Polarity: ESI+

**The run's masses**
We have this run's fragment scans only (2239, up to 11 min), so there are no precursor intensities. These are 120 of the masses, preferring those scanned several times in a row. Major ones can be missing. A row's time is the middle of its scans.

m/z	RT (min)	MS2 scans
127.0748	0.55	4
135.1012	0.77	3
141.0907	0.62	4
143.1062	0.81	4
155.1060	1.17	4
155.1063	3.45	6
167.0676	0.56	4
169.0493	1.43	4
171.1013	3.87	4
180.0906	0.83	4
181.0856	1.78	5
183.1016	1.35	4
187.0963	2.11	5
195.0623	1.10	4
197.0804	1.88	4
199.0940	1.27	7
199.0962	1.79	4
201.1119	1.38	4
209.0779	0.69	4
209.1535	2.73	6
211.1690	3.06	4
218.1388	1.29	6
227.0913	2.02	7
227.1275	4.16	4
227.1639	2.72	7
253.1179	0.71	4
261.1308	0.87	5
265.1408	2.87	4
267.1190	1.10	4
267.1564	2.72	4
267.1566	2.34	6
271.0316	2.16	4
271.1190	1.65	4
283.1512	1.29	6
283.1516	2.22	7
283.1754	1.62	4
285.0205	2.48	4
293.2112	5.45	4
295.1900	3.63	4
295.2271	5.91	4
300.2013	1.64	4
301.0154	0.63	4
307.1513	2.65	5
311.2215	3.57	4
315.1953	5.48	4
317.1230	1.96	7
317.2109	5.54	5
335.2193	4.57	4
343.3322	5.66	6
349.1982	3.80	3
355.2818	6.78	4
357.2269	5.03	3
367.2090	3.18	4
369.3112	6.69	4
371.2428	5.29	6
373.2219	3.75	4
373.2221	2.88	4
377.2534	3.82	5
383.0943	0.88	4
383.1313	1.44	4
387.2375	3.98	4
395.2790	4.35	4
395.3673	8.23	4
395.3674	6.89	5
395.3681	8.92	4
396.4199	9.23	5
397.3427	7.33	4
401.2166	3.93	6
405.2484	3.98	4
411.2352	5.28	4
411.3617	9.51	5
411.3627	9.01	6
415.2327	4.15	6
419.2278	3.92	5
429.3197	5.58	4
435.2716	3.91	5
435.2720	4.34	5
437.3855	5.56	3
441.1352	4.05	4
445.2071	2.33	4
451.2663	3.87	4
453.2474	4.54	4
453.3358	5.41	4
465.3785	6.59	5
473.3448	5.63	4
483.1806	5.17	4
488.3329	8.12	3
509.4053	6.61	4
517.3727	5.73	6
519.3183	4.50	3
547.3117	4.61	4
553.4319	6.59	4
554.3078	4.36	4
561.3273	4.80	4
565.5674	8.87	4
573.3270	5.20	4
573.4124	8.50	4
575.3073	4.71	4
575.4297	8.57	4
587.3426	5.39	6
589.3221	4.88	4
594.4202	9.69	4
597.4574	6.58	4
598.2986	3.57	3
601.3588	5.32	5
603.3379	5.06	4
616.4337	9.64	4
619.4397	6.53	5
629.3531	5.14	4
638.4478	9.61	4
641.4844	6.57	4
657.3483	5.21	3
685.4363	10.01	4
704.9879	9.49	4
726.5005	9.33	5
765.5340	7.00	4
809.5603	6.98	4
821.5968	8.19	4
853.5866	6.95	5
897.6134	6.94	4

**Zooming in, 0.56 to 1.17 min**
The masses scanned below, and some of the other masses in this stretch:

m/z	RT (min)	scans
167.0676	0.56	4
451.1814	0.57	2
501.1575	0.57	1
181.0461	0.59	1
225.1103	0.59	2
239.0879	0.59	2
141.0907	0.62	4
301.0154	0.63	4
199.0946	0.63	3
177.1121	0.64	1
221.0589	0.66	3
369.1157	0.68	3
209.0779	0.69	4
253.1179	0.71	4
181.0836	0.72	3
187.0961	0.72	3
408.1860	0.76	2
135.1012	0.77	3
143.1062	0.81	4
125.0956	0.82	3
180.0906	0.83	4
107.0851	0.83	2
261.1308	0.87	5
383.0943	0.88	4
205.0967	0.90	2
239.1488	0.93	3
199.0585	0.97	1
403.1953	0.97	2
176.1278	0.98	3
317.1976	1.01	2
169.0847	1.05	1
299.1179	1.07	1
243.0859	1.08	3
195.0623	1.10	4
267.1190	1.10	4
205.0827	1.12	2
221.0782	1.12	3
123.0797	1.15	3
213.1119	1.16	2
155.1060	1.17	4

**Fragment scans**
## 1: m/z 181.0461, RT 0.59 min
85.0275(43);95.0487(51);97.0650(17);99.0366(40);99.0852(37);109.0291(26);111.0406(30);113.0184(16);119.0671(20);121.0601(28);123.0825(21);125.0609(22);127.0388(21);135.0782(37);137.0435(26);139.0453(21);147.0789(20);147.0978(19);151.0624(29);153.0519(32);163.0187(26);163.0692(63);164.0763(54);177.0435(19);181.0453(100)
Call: Precursor loses CO to 153.0519. Low-mass fragments fit 127.0388 C6H7O3+, 97.0650 C6H9O+, 95.0487 C6H7O+.

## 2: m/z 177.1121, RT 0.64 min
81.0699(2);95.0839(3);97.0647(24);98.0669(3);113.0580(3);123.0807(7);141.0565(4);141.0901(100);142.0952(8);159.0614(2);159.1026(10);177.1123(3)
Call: Ion C8H17O4+, likely [M+H]+ of C8H16O4; structure open. Estimated probability 0.98.
Peak assignments: 177.1123 C8H17O4+ (precursor); 141.0901 C8H13O2+ (2 H2O lost); 123.0807 C8H11O+ (3 H2O lost); 97.0647 C6H9O+
Ranked candidates for C8H16O4 [M+H]+: 8% CC(O)C1(O)CCC(O)OC1C (in silico); 4% 2,3-Dihydropyrenophorolic acid, CC(O)CCC(O)CCC(=O)O; 88% other

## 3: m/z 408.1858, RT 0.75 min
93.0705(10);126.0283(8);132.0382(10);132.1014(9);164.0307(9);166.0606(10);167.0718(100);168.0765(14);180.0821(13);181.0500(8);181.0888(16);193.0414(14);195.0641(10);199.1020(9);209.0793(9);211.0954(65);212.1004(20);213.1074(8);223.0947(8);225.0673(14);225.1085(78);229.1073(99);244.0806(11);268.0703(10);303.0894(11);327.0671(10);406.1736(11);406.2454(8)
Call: Tentative composition C17H30NO10+. Estimated probability 0.69.
Peak assignments: 244.0806 C10H14NO6+ (C7H16O4 lost); 229.1073 C11H17O5+ (C6H13NO5 lost); 211.0954 C11H15O4+ (C6H15NO6 lost); 209.0793 C11H13O4+; 195.0641 C10H11O4+; 181.0888 C13H11N+•; 167.0718 C12H9N+•; 93.0705 C7H9+

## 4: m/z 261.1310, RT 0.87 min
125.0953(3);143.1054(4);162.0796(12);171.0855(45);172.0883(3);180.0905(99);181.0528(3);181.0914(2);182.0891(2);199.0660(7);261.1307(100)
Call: The ion is C10H22NaO6+. This ion alone may not settle the call.

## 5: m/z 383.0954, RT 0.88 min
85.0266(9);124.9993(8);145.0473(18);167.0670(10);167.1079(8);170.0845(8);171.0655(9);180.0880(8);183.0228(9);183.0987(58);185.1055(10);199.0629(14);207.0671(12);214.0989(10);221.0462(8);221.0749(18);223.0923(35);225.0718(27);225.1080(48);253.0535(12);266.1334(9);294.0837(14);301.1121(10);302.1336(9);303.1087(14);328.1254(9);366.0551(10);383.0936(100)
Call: Tentative composition C15H20NaO10+. This ion alone may not settle the call.

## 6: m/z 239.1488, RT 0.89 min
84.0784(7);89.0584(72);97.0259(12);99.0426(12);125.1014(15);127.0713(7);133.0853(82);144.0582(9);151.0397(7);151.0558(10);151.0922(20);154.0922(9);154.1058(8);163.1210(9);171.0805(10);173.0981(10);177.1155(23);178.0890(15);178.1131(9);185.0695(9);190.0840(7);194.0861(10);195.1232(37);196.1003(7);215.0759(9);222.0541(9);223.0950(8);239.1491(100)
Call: Tentatively pentaethylene glycol, OCCOCCOCCOCCOCCO or a related isomer (C10H22O6, [M+H]+).

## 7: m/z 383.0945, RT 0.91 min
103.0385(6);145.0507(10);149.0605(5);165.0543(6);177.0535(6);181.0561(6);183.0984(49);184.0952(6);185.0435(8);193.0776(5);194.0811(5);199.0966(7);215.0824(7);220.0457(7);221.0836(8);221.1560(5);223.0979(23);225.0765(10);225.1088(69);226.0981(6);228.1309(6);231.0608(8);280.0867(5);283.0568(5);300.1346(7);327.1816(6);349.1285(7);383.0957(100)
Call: Tentative composition C15H20NaO10+. This ion alone may not settle the call.

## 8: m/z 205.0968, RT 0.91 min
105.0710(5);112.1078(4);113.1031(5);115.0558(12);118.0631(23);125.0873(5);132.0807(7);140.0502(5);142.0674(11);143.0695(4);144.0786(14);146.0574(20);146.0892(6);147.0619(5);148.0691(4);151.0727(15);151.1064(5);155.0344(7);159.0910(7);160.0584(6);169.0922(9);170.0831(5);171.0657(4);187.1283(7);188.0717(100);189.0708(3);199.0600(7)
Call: The ion is C11H13N2O2+. A better scan would help confirm this.

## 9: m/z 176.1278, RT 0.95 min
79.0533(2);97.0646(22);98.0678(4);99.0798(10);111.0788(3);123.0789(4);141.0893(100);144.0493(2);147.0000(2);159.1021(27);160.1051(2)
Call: The ion is C8H18NO3+. A better scan would help confirm this.

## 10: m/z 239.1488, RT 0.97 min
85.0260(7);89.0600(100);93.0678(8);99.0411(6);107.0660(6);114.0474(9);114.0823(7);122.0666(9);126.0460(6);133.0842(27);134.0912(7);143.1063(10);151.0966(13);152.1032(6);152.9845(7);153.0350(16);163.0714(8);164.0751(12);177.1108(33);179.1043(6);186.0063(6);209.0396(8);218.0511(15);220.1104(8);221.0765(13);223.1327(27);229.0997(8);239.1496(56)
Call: Tentatively pentaethylene glycol, OCCOCCOCCOCCOCCO or a related isomer (C10H22O6, [M+H]+). Estimated probability 0.58.
Peak assignments: 239.1496 C10H23O6+ (precursor); 177.1108 C8H17O4+ (C2H6O2 lost); 151.0966 C6H15O4+ (C4H8O2 lost); 143.1063 C8H15O2+; 89.0600 C4H9O2+ (C6H14O4 lost)
Ranked candidates for C10H22O6 [M+H]+: 43% pentaethylene glycol, OCCOCCOCCOCCOCCO; 57% other

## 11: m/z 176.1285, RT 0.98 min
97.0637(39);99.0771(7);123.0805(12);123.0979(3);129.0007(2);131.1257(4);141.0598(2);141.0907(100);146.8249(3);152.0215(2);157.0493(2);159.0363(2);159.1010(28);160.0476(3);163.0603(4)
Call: Ion C8H18NO3+, likely [M+NH4]+ of C8H14O3; structure open. A better scan would help confirm this. Estimated probability 0.81.
Peak assignments: 159.1010 C8H15O3+ (NH3 lost); 141.0907 C8H13O2+ (H2O + NH3 lost); 123.0805 C8H11O+ (2 H2O + NH3 lost); 97.0637 C6H9O+

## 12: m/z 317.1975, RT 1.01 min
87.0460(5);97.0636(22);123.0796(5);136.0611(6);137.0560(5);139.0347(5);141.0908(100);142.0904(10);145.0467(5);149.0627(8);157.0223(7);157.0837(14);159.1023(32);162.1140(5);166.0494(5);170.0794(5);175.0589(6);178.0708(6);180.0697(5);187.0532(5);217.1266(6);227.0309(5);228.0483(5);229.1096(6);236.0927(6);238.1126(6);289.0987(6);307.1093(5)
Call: Low-mass fragments fit 141.0908 C8H13O2+, 123.0796 C8H11O+.

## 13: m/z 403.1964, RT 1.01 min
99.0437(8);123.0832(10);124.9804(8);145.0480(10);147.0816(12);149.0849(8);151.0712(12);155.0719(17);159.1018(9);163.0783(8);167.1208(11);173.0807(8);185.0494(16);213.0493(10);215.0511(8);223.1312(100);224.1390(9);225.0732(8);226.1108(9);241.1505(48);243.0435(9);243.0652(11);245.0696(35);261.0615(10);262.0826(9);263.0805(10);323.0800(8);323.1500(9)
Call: The ion is C19H31O9+. A better scan would help confirm this.

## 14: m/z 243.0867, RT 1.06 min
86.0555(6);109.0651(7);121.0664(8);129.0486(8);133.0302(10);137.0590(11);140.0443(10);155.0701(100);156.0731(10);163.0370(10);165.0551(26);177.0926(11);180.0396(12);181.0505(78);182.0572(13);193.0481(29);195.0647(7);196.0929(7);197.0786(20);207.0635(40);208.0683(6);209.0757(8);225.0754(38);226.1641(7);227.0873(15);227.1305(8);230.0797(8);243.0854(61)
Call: Tentative composition C11H15O6+.

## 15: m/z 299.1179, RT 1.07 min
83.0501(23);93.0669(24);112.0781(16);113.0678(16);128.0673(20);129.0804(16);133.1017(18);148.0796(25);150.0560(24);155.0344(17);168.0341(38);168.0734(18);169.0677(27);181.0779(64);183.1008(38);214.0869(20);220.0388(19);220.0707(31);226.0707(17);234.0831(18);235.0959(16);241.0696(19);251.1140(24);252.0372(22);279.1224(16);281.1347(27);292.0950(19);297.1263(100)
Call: Precursor loses CH4S to 251.1140.

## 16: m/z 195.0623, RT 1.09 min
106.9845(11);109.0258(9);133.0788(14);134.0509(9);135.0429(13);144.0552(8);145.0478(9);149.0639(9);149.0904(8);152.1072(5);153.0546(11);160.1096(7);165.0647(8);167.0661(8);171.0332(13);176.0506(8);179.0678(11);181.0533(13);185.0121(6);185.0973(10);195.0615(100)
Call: Tentative composition C8H12NaO4+. A better scan would help confirm this.

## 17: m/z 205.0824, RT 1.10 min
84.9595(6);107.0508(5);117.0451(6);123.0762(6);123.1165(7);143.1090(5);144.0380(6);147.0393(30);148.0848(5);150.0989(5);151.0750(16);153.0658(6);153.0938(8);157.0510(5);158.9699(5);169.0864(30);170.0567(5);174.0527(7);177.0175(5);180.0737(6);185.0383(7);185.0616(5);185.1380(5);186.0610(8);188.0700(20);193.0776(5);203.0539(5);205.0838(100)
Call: Low-mass fragments fit 153.0658 C7H9N2O2+, 151.0750 C9H11O2+.

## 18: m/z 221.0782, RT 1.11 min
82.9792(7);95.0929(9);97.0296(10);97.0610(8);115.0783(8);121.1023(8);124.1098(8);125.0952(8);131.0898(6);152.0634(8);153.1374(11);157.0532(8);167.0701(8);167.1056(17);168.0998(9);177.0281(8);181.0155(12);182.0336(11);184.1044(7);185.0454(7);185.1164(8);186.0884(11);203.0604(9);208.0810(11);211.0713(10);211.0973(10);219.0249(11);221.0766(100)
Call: Tentative composition C10H14NaO4+. This ion alone may not settle the call.

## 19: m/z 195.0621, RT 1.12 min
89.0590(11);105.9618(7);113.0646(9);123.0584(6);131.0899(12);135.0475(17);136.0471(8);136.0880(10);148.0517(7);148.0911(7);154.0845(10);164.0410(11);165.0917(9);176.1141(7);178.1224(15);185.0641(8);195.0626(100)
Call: Tentative composition C8H12NaO4+. A better scan would help confirm this.

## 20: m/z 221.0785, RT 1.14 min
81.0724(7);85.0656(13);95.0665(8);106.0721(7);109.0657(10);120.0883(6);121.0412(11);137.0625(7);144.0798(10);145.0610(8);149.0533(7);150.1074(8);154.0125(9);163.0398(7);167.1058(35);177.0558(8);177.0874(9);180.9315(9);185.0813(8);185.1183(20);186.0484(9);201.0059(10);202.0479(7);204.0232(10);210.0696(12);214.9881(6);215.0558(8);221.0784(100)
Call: The ion is C10H14NaO4+. This ion alone may not settle the call.

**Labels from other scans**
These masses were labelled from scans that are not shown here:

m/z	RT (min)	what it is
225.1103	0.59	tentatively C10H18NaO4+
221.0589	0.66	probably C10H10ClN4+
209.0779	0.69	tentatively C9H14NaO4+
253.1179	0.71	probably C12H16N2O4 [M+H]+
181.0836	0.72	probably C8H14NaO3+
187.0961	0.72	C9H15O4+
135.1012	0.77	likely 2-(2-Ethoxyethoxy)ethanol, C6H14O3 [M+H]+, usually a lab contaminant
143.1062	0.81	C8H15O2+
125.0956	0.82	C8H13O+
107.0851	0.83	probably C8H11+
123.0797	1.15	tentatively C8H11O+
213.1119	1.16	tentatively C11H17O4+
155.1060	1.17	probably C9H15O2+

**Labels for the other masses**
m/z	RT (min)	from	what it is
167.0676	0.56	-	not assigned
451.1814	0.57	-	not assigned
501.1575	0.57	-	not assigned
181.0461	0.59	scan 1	not assigned
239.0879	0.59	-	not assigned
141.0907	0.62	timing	probably [M+H-2H2O]+ of the molecule that gives 177.1121 (C8H16O4)
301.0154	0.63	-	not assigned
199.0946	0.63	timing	probably [M+Na]+ of the molecule that gives 177.1121 (C8H16O4)
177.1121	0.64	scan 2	probably C8H16O4 [M+H]+
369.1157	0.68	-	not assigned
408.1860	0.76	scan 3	tentatively C17H30NO10+
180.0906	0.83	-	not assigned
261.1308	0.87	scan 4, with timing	probably [M+Na]+ of the molecule that gives 239.1488 (tentatively pentaethylene glycol or an isomer), usually a lab contaminant
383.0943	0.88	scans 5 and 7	tentatively C15H20NaO10+
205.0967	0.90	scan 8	probably C11H13N2O2+
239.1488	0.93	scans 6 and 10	tentatively pentaethylene glycol or an isomer, C10H22O6 [M+H]+, usually a lab contaminant
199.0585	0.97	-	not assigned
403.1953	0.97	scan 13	probably C19H31O9+
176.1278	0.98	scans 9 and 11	probably C8H14O3 [M+NH4]+
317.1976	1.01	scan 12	not assigned
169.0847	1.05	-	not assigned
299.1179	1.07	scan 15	not assigned
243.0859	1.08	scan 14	tentatively C11H15O6+
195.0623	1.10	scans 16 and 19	tentatively C8H12NaO4+
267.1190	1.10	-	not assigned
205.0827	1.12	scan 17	not assigned
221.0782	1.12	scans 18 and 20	tentatively C10H14NaO4+

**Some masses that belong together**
- At 0.64 min, 3 masses probably come from one molecule, C8H16O4: 177.1121 [M+H]+, 199.0946 [M+Na]+ and 141.0907 [M+H-2H2O]+.
- At 0.93 min, 2 masses probably come from one molecule, tentatively pentaethylene glycol or an isomer (C10H22O6), usually a lab contaminant: 239.1488 [M+H]+ and 261.1308 [M+Na]+.